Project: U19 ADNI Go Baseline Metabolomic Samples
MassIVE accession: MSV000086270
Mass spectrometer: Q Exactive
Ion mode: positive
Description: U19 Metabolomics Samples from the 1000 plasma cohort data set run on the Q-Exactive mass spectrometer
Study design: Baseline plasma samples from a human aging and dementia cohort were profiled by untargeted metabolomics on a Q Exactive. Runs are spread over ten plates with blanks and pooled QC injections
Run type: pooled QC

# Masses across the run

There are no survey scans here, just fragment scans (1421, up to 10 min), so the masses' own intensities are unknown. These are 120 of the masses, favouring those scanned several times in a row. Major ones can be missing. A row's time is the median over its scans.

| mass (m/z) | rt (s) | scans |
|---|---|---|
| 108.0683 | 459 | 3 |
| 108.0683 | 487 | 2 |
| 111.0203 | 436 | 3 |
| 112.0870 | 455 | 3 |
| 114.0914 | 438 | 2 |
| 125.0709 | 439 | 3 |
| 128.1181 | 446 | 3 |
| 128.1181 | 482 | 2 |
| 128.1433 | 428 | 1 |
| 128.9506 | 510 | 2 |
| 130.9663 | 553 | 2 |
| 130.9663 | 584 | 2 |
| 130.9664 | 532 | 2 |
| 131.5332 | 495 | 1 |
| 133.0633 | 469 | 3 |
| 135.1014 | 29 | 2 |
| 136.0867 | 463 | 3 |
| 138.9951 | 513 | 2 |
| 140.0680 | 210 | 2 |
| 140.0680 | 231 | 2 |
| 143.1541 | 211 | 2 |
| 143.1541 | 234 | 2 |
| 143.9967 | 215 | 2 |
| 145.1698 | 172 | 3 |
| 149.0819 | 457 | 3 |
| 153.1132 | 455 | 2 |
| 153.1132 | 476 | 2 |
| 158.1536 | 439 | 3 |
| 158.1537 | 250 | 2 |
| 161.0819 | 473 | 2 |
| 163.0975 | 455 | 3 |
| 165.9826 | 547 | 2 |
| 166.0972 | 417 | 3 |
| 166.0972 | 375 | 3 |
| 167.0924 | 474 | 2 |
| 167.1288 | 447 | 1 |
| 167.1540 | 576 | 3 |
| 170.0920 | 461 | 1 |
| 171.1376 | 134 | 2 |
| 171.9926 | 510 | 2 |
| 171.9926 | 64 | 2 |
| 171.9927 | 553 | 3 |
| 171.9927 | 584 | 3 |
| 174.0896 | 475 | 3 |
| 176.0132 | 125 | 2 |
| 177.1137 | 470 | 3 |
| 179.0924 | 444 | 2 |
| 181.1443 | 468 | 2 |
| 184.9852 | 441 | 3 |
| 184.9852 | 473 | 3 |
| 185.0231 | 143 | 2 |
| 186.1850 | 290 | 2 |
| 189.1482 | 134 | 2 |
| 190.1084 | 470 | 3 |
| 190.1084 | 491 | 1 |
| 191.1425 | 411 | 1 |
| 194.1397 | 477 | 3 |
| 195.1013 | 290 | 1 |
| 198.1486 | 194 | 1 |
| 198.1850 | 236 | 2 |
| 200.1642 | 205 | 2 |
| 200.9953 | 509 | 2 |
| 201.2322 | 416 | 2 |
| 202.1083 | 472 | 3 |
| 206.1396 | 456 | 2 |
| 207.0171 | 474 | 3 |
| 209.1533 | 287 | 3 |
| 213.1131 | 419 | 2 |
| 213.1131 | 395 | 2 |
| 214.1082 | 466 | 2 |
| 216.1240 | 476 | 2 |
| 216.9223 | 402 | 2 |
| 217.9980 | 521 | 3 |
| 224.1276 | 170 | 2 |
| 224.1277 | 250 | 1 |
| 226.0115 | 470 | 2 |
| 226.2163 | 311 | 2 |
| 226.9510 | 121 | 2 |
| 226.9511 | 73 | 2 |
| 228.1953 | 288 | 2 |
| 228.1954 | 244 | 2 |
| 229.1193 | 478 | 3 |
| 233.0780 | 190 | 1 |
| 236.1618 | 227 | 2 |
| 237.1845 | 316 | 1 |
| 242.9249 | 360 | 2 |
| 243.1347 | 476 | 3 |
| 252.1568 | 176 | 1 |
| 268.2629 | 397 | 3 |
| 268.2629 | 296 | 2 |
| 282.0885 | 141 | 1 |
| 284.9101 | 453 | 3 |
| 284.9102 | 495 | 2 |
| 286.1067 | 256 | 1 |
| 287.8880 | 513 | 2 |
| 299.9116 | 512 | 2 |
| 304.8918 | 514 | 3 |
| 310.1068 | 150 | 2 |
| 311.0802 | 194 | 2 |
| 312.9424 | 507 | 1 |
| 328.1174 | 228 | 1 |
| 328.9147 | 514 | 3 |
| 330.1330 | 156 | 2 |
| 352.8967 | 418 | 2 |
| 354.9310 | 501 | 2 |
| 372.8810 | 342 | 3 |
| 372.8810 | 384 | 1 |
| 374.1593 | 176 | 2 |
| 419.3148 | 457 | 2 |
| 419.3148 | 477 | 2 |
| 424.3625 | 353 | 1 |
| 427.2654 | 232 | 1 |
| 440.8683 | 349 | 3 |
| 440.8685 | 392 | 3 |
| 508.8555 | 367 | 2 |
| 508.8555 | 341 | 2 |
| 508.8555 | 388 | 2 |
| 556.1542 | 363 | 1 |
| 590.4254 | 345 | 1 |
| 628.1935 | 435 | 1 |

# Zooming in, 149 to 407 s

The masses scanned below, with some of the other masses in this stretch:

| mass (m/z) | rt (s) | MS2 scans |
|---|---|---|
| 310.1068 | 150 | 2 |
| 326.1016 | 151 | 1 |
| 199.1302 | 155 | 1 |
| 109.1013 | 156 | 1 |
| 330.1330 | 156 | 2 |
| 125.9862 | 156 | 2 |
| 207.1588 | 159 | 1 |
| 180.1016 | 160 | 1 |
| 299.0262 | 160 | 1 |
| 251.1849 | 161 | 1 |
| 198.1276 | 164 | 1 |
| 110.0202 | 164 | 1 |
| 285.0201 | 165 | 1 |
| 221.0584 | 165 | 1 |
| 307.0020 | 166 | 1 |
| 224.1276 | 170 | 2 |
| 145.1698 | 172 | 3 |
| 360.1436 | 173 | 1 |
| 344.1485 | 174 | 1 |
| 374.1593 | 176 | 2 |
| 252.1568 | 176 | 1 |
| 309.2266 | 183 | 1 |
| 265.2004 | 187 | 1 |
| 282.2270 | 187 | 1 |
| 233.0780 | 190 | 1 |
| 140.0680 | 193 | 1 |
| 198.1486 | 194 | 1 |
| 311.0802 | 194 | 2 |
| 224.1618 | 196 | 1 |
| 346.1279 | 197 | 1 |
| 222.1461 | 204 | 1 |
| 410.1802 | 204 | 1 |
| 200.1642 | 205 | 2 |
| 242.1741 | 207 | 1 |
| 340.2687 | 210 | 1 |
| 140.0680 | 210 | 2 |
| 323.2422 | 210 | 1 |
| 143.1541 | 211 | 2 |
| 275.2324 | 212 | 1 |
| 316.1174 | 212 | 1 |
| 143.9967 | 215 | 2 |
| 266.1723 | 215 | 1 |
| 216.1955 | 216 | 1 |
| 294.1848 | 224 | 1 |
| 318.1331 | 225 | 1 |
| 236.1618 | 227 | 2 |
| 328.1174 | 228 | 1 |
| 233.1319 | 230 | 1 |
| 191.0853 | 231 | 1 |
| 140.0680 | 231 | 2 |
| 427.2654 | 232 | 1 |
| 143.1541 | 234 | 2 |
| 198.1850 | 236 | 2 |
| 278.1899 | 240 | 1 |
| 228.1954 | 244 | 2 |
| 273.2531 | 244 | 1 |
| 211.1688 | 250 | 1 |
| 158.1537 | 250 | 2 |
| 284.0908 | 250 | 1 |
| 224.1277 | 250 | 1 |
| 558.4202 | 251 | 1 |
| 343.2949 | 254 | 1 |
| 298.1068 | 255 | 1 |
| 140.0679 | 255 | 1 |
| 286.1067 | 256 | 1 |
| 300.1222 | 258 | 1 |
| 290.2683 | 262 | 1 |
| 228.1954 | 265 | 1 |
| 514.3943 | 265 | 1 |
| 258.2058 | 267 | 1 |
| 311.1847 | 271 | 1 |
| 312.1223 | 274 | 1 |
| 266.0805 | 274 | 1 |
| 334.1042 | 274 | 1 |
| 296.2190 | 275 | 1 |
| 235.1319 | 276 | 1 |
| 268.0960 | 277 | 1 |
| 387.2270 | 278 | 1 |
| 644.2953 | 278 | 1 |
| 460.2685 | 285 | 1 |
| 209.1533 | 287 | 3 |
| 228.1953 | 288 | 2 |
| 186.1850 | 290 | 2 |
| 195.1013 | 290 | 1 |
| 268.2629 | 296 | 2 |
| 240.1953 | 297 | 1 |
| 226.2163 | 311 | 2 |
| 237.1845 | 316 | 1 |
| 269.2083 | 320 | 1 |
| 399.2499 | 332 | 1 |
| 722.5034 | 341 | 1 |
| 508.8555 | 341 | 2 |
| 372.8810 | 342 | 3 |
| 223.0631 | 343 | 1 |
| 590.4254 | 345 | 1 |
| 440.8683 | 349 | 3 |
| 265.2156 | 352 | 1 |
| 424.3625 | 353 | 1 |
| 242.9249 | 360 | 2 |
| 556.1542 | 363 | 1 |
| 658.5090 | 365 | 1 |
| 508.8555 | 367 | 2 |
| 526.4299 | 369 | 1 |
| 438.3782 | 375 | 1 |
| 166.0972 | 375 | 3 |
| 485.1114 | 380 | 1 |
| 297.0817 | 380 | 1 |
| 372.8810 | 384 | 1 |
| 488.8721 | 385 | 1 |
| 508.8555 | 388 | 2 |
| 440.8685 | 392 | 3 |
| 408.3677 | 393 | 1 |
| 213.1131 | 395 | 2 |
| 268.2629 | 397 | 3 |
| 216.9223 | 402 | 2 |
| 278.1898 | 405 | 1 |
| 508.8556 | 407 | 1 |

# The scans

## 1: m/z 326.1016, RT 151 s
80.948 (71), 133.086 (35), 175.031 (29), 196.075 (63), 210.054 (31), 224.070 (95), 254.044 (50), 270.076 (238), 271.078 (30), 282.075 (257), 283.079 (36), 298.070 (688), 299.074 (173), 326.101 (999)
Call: Peaks explained: 298.070 C16H12NO5+, 282.075 C16H12NO4+, 270.076 C15H12NO4+, 224.070 C14H10NO2+. The ion is C18H16NO5+. Estimated probability 0.95.

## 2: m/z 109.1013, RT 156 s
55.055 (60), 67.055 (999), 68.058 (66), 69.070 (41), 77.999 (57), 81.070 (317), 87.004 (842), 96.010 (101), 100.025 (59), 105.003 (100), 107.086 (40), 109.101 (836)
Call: The ion is C8H13+. Possibly formed in the source. Estimated probability 0.95.

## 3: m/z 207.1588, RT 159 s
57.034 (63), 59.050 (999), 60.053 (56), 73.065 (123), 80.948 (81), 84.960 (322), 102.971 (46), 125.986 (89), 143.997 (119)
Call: Fragment formulas: 73.065 C4H9O+, 59.050 C3H7O+, 57.034 C3H5O+. Likely formula C10H22O4 ([M+H]+, ion C10H23O4+). Estimated probability 0.73.

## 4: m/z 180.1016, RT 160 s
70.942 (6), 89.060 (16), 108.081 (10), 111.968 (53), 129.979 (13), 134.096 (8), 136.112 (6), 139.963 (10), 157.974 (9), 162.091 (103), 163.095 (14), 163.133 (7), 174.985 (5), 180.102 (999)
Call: Fragments: 162.091 C10H12NO+, 136.112 C9H14N+, 134.096 C9H12N+, 108.081 C7H10N+. Likely formula C10H13NO2 ([M+H]+, ion C10H14NO2+). Estimated probability 0.94.

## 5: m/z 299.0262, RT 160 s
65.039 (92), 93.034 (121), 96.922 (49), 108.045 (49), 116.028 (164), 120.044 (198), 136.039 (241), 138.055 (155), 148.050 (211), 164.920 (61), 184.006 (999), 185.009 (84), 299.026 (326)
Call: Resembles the [M+H]+ spectrum of sulfamethizole (Cc1nnc(NS(=O)(=O)c2ccc(N)cc2)s1, m/z 271.0318); the precursor differs by +CO. So [M+H]+ of C10H10N4O3S2. The formula is firmer than the structure.

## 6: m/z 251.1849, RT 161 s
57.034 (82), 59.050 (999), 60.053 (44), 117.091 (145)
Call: [M+H]+ of C12H26O5; best candidate, uncertain: Tetrapropylene glycol, CC(O)COC(C)COC(C)COC(C)CO. Estimated probability 0.53. Likely class: Organooxygen compounds.
Possible structures for C12H26O5 [M+H]+ (probability): 53% Tetrapropylene glycol, CC(O)COC(C)COC(C)COC(C)CO; 7% CC(O)COCC(C)OC(C)COCC(C)O; 6% 1-[2-[2-(2-hydroxypropoxy)propoxy]propoxy]propan-2-ol, CC(O)COCC(C)OCC(C)OCC(C)O; 4% 3-[3-[3-(3-hydroxypropoxy)propoxy]propoxy]propan-1-ol, OCCCOCCCOCCCOCCCO; 30% something else

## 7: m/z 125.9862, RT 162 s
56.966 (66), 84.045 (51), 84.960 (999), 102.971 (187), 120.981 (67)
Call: Probably not a sample metabolite as such: calcium adduct ion, CaC3H4NO2+. Estimated probability 0.65.

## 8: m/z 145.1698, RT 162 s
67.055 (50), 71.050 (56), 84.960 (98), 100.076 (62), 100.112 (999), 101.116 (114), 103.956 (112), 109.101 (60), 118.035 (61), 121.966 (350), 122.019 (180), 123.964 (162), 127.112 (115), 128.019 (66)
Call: Precursor loses C2H7N to 100.112. Peaks explained: 100.112 C6H14N+, 67.055 C5H7+. Likely formula C8H20N2 ([M+H]+, ion C8H21N2+). Much of the strong signal is not assigned to this ion.

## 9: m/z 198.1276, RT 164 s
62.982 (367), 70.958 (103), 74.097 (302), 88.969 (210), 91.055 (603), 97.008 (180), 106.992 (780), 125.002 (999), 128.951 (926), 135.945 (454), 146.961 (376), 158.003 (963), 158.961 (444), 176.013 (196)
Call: Best ion formula, uncertain: C14H16N+. Much of the strong signal is not assigned to this ion.

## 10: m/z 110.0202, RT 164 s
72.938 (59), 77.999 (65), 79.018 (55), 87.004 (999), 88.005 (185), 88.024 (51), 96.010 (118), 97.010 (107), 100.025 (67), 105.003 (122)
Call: Reads as inorganic or metal-containing ion. Estimated probability 0.91.

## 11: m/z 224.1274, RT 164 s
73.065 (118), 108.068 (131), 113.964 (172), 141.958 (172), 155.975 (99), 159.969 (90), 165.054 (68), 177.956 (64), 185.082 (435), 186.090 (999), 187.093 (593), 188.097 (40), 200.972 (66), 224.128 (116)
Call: Best ion formula, uncertain: C12H18NO3+. This spectrum alone may not be enough to confirm it.

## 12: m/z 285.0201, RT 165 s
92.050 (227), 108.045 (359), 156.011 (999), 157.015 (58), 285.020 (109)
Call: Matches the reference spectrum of Sulfachloropyridazine. Formula C10H9ClN4O2S, ion [M+H]+, structure n1nc(Cl)ccc1NS(=O)(=O)c1ccc(N)cc1. Could also be Sulfaclozine (Nc1ccc(S(=O)(=O)Nc2cncc(Cl)n2)cc1).

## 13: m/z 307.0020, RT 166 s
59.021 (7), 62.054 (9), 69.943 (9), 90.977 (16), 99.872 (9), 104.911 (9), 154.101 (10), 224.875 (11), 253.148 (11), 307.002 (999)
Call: Appears at about the same time as scan 12, and together they fit one molecule, C10H9ClN4O2S, as [M+H]+ there and [M+Na]+ here. The ion is then C10H9ClN4NaO2S+.

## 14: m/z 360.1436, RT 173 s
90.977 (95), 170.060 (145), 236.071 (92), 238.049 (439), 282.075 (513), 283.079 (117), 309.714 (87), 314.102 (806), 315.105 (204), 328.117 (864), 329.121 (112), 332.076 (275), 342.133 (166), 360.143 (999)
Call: Assigned ions: 342.133 C19H20NO5+, 328.117 C18H18NO5+, 314.102 C17H16NO5+, 282.075 C16H12NO4+, 170.060 C11H8NO+. Likely formula C19H21NO6 ([M+H]+, ion C19H22NO6+). Estimated probability 0.94.

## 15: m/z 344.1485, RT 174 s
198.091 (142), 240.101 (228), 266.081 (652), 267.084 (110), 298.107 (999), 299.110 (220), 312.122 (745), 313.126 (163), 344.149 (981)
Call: Likely formula C19H21NO5 ([M+H]+, ion C19H22NO5+). Estimated probability 0.92.

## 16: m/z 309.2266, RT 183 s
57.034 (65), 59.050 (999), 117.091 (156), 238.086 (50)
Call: Likely formula C15H32O6 ([M+H]+, ion C15H33O6+). Estimated probability 0.98.
Possible structures for C15H32O6 [M+H]+ (probability): 28% PPG (5), CC(O)COC(C)COC(C)COC(C)COC(C)CO; 8% CC(O)COCC(C)OC(C)COCC(C)OC(C)CO; 4% CC(O)COC(C)COCC(C)OCC(C)OCC(C)O; 3% OCCCOCCCOCCCOCCCOCCCO; 57% something else

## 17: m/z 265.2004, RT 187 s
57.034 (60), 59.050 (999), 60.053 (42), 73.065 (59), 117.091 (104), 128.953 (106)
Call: Likely formula C13H28O5 ([M+H]+, ion C13H29O5+). Estimated probability 0.99.
Possible structures for C13H28O5 [M+H]+ (probability): 9% COCC(C)OCC(C)OCC(C)OCC(C)O; 8% 2-[2-[2-(2-methoxypropoxy)propoxy]propoxy]propan-1-ol, COC(C)COC(C)COC(C)COC(C)CO; 83% something else

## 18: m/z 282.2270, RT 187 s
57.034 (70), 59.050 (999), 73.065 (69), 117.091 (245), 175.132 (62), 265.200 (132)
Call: Appears at about the same time as scan 17, and the two masses fit one molecule, C13H28O5, as [M+H]+ there and [M+NH4]+ here. So this ion is probably C13H32NO5+.
Possible structures for C13H28O5 [M+NH4]+ (probability): 10% 3-[3-[3-(3-methoxypropoxy)propoxy]propoxy]propan-1-ol, COCCCOCCCOCCCOCCCO; 6% COCC(C)OCC(C)OCC(C)OCC(C)O; 84% something else

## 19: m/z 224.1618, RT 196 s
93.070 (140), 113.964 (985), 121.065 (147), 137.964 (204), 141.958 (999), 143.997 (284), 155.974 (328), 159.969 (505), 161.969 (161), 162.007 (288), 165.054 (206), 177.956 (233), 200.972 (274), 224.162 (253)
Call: No confident formula. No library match.

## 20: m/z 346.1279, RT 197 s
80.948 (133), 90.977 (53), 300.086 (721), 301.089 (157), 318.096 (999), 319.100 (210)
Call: Peaks explained: 318.096 C16H16NO6+, 300.086 C16H14NO5+. Likely formula C18H19NO6 ([M+H]+, ion C18H20NO6+). Estimated probability 0.95.

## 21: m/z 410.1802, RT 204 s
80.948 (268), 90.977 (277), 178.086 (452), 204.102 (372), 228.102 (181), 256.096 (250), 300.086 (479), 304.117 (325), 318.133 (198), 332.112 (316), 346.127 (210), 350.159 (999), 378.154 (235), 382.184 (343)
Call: Precursor loses CH4O to 378.154, C2H4O2 to 350.159. Assigned product ions: 350.159 C18H24NO6+, 204.102 C12H14NO2+, 178.086 C10H12NO2+. Likely formula C20H27NO8 ([M+H]+, ion C20H28NO8+). Estimated probability 0.82.

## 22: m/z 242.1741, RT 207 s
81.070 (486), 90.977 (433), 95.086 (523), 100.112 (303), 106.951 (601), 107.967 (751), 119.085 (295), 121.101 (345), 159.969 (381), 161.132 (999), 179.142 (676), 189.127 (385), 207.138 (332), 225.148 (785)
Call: Precursor loses NH3 to 225.148, H2O + NH3 to 207.138. Best ion formula, uncertain: C13H24NO3+. This scan alone may not settle the call. Estimated probability 0.68.

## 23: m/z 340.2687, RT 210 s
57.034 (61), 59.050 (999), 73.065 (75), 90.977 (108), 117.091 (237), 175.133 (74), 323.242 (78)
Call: Assigned ions: 323.242 C16H35O6+, 117.091 C6H13O2+, 73.065 C4H9O+, 59.050 C3H7O+. Likely formula C16H34O6 ([M+NH4]+, ion C16H38NO6+). Estimated probability 0.99. Likely class: Organooxygen compounds.
Possible structures for C16H34O6 [M+NH4]+ (probability): 10% COCC(C)OCC(C)OCC(C)OCC(C)OCC(C)O; 10% COC(C)COC(C)COC(C)COC(C)COC(C)CO; 80% something else

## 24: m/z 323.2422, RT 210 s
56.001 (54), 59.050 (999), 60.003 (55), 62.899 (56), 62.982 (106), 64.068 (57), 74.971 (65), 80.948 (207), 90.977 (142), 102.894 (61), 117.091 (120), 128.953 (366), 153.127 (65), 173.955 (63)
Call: Elutes with scan 23, and together they fit one molecule, C16H34O6, as [M+NH4]+ there and [M+H]+ here. That would make the ion C16H35O6+.

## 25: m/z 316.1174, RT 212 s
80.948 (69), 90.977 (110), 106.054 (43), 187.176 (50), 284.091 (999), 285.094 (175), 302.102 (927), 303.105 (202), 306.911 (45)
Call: Precursor loses CH4O to 284.091. Formula candidates: C17H18NO5+ 0.79. The first would be C17H17NO5 as [M+H]+. If C17H18NO5+: fragments: 302.102 C16H16NO5+, 284.091 C16H14NO4+. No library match.

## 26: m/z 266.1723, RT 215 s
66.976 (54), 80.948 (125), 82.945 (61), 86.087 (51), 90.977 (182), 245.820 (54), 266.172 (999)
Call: Best ion formula, uncertain: C13H25NNaO3+. This ion alone may not settle the call.

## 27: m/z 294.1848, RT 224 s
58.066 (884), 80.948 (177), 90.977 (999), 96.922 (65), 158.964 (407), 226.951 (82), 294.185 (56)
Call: Best ion formula, uncertain: C20H24NO+. This ion alone may not settle the call. Much of the strong signal is not assigned to this ion.

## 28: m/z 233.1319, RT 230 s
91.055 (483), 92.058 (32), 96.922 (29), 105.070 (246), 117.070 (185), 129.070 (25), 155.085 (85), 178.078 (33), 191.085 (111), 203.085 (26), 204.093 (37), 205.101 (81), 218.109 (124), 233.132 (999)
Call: Assigned ions: 117.070 C9H9+, 105.070 C8H9+, 91.055 C7H7+. The ion is C18H17+. Estimated probability 1.00.

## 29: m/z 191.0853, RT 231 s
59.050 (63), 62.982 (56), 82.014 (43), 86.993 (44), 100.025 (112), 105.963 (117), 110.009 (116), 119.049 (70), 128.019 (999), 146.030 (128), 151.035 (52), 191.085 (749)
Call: Best ion formula, uncertain: C15H11+. Possibly formed in the source. Much of the strong signal is not assigned to this ion.

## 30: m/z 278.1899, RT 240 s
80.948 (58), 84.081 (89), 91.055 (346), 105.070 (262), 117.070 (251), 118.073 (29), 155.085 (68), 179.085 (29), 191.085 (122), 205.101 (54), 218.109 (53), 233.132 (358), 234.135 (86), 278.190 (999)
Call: Assigned product ions: 233.132 C18H17+, 191.085 C15H11+, 117.070 C9H9+, 105.070 C8H9+, 91.055 C7H7+, 84.081 C5H10N+. The ion is C20H24N+. Estimated probability 1.00.

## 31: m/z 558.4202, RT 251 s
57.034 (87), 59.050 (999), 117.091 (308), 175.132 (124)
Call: Assigned product ions: 175.132 C9H19O3+, 117.091 C6H13O2+, 59.050 C3H7O+, 57.034 C3H5O+. C27H56O10, seen as [M+NH4]+; assigned to PPG (9), CC(O)COC(C)COC(C)COC(C)COC(C)COC(C)COC(C)COC(C)COC(C)CO. Estimated probability 0.97.
Possible structures for C27H56O10 [M+NH4]+ (probability): 97% PPG (9), CC(O)COC(C)COC(C)COC(C)COC(C)COC(C)COC(C)COC(C)COC(C)CO; 3% something else

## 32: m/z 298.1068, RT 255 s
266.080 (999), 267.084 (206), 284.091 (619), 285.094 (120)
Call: Likely formula C17H15NO4 ([M+H]+, ion C17H16NO4+). Estimated probability 0.91.

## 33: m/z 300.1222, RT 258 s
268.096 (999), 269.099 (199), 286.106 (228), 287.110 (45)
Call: Assigned ions: 286.106 C16H16NO4+, 268.096 C16H14NO3+. Likely formula C17H17NO4 ([M+H]+, ion C17H18NO4+). Estimated probability 0.99.
Possible structures for C17H17NO4 [M+H]+ (probability): 20% COC(=O)c1cc2cc3c4c(c2oc1=O)CCCN4CCC3 (in silico); 80% something else

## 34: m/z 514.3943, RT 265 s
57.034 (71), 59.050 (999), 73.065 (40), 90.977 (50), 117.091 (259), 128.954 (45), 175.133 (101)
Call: Likely formula C25H52O9 ([M+NH4]+, ion C25H56NO9+). Estimated probability 0.91. Likely class: Organooxygen compounds.
Possible structures for C25H52O9 [M+NH4]+ (probability): 17% COC(C)COC(C)COC(C)COC(C)COC(C)COC(C)COC(C)COC(C)CO; 9% COCC(C)OCC(C)OCC(C)OCC(C)OCC(C)OCC(C)OCC(C)OCC(C)O; 74% something else

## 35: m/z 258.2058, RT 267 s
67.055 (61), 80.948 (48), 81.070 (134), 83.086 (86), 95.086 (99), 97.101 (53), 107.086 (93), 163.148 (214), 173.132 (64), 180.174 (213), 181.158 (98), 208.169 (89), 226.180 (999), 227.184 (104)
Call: Assigned ions: 226.180 C13H24NO2+, 180.174 C12H22N+, 163.148 C12H19+, 81.070 C6H9+. The ion is C14H28NO3+. Estimated probability 1.00. Likely class: Fatty Acyls.

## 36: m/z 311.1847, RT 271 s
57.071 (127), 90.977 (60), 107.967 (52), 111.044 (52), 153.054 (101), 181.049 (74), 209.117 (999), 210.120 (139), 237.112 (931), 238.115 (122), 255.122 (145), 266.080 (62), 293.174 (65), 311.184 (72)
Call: Likely formula C17H26O5 ([M+H]+, ion C17H27O5+). Estimated probability 0.81.

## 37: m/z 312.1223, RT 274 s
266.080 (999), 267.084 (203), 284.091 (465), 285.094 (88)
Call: Likely formula C18H17NO4 ([M+H]+, ion C18H18NO4+). Estimated probability 0.97.

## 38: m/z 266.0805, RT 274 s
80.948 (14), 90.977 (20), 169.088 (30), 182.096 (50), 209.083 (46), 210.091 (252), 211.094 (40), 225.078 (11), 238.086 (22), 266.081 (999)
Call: Best ion formula, uncertain: C16H12NO3+. Estimated probability 0.61.

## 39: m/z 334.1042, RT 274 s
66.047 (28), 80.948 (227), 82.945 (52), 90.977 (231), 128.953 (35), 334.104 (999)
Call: Comes out with scan 37, and the two masses fit one molecule, C18H17NO4, as [M+H]+ there and [M+Na]+ here. The ion is then C18H17NNaO4+.

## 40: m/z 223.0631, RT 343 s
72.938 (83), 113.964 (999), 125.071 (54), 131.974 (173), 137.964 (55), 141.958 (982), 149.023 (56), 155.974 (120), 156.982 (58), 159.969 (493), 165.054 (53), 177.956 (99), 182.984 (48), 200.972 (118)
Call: Reads as inorganic or metal-containing ion. Estimated probability 0.80.

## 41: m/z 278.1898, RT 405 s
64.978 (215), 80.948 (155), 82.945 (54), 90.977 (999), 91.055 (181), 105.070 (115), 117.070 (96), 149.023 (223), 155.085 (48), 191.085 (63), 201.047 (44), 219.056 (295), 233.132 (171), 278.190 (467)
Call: Precursor loses C2H7N to 233.132. Best ion formula, uncertain: C20H24N+. This spectrum alone may not be enough to confirm it. Much of the strong signal is not assigned to this ion.

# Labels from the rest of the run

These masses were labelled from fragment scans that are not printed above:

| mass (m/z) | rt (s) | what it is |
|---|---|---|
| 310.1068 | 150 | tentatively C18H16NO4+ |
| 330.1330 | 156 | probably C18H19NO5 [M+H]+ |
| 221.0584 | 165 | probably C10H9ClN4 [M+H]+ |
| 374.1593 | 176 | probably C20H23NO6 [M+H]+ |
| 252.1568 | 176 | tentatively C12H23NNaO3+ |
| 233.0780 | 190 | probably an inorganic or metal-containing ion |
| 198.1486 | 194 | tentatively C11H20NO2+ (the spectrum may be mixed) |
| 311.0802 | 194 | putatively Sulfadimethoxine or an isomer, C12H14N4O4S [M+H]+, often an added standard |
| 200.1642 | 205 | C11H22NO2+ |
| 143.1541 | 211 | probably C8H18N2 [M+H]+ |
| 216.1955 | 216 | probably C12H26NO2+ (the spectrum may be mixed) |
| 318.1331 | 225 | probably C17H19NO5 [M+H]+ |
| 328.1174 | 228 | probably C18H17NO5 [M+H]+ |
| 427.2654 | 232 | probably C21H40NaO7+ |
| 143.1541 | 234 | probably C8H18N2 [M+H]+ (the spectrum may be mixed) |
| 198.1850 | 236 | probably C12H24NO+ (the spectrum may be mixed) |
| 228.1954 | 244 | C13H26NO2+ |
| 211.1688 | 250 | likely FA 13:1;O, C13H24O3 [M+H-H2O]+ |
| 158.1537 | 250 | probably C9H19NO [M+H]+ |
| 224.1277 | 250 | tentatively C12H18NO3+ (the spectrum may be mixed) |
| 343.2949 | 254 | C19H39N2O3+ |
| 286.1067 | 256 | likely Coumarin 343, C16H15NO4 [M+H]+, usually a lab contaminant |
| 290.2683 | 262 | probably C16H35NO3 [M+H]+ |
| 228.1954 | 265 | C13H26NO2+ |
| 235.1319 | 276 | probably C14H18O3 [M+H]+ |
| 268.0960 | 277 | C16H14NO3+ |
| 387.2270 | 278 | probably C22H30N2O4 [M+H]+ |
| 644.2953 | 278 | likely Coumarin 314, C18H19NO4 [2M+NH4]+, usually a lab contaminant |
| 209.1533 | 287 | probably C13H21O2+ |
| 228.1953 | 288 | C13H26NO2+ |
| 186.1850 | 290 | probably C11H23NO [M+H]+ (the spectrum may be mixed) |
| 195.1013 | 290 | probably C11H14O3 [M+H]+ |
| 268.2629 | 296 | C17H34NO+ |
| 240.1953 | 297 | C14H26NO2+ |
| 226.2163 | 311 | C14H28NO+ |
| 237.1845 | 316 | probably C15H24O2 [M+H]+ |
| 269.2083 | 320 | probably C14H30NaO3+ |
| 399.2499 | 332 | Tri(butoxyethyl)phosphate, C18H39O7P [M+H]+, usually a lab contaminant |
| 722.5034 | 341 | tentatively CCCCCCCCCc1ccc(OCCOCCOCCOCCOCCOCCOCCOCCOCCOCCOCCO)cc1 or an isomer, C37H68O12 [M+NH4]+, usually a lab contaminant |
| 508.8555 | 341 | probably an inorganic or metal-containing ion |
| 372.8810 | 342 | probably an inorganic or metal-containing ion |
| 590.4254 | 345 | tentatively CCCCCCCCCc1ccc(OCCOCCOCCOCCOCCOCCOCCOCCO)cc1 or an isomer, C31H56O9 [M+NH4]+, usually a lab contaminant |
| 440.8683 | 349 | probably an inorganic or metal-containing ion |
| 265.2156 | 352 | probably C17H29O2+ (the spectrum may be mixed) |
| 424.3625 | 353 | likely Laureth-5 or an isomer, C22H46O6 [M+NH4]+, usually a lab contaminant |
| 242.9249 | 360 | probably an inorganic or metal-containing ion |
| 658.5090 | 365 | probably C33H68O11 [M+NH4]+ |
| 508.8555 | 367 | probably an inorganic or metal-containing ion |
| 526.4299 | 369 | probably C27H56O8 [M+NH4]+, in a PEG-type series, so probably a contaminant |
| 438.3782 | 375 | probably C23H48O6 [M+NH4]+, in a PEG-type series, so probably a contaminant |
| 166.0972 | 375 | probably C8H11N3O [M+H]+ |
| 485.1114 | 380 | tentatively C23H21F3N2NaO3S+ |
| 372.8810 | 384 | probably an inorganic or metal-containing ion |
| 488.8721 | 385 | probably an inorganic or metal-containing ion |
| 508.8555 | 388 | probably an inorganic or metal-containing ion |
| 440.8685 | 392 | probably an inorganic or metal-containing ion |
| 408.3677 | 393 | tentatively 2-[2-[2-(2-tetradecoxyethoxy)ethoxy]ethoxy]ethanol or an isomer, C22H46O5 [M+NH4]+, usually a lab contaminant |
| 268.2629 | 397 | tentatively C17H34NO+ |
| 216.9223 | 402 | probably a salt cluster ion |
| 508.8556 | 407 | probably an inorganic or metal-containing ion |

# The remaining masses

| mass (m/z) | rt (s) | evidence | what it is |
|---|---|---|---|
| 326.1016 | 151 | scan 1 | C18H16NO5+ |
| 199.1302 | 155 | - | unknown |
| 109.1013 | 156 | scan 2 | probably C8H13+ |
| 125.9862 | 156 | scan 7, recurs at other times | probably a calcium adduct ion (perhaps background, or a peak's tail) |
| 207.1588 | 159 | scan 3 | probably C10H22O4 [M+H]+ |
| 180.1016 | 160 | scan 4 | probably C10H13NO2 [M+H]+ |
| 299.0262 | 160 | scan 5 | probably C10H10N4O3S2 [M+H]+ |
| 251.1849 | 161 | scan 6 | tentatively Tetrapropylene glycol, C12H26O5 [M+H]+, usually a lab contaminant |
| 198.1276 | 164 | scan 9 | tentatively C14H16N+ (the spectrum may be mixed) |
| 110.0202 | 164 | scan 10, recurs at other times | probably an inorganic or metal-containing ion (perhaps background, or a peak's tail) |
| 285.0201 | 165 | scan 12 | putatively Sulfachloropyridazine or an isomer, C10H9ClN4O2S [M+H]+, often an added standard |
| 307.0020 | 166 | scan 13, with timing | probably [M+Na]+ of the molecule that gives 285.0201 (putatively Sulfachloropyridazine or an isomer), often an added standard |
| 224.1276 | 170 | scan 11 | tentatively C12H18NO3+ |
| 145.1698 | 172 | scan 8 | probably C8H20N2 [M+H]+ (the spectrum may be mixed) |
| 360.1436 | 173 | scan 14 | probably C19H21NO6 [M+H]+ |
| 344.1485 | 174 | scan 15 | probably C19H21NO5 [M+H]+ |
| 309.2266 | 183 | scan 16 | probably C15H32O6 [M+H]+ |
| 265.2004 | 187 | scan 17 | probably C13H28O5 [M+H]+ |
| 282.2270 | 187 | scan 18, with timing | probably [M+NH4]+ of the molecule that gives 265.2004 (C13H28O5) |
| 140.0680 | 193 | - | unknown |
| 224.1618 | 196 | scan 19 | unknown |
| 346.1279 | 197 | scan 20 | probably C18H19NO6 [M+H]+ |
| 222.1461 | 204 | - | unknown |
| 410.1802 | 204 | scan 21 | probably C20H27NO8 [M+H]+ |
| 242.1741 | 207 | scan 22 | tentatively C13H24NO3+ |
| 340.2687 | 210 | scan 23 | probably C16H34O6 [M+NH4]+ |
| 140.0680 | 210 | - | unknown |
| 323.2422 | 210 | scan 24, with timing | probably [M+H]+ of the molecule that gives 340.2687 (C16H34O6) |
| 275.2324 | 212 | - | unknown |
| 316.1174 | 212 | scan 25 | unknown |
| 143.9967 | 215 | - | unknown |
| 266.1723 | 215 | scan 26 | tentatively C13H25NNaO3+ |
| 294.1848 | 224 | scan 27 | tentatively C20H24NO+ (the spectrum may be mixed) |
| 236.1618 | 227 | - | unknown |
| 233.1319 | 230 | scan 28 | C18H17+ |
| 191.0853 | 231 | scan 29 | tentatively C15H11+ (the spectrum may be mixed) |
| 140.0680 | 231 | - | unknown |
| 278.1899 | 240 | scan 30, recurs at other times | C20H24N+ (perhaps background, or a peak's tail) |
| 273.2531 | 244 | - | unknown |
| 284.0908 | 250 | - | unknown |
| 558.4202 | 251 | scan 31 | PPG (9), C27H56O10 [M+NH4]+, usually a lab contaminant |
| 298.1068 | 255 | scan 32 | probably C17H15NO4 [M+H]+ |
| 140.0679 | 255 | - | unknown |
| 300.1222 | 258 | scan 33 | probably C17H17NO4 [M+H]+ |
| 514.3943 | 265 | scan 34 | probably C25H52O9 [M+NH4]+ |
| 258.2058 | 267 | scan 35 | C14H28NO3+ |
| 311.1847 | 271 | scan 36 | probably C17H26O5 [M+H]+ |
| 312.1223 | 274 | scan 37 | probably C18H17NO4 [M+H]+ |
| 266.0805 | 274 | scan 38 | tentatively C16H12NO3+ |
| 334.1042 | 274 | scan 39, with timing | probably [M+Na]+ of the molecule that gives 312.1223 (C18H17NO4) |
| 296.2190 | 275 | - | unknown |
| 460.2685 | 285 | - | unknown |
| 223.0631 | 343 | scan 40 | probably an inorganic or metal-containing ion |
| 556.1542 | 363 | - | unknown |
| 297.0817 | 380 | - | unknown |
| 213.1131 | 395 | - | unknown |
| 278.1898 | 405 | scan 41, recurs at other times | tentatively C20H24N+ (the spectrum may be mixed) (perhaps background, or a peak's tail) |

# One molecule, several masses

- At 165 s, 2 masses probably come from one molecule, putatively Sulfachloropyridazine or an isomer (C10H9ClN4O2S), often an added standard: 285.0201 [M+H]+ and 307.0020 [M+Na]+.
- At 187 s, 2 masses probably come from one molecule, C13H28O5: 265.2004 [M+H]+ and 282.2270 [M+NH4]+.
- At 210 s, 2 masses probably come from one molecule, C16H34O6: 340.2687 [M+NH4]+ and 323.2422 [M+H]+.
- At 274 s, 2 masses probably come from one molecule, C18H17NO4: 312.1223 [M+H]+ and 334.1042 [M+Na]+.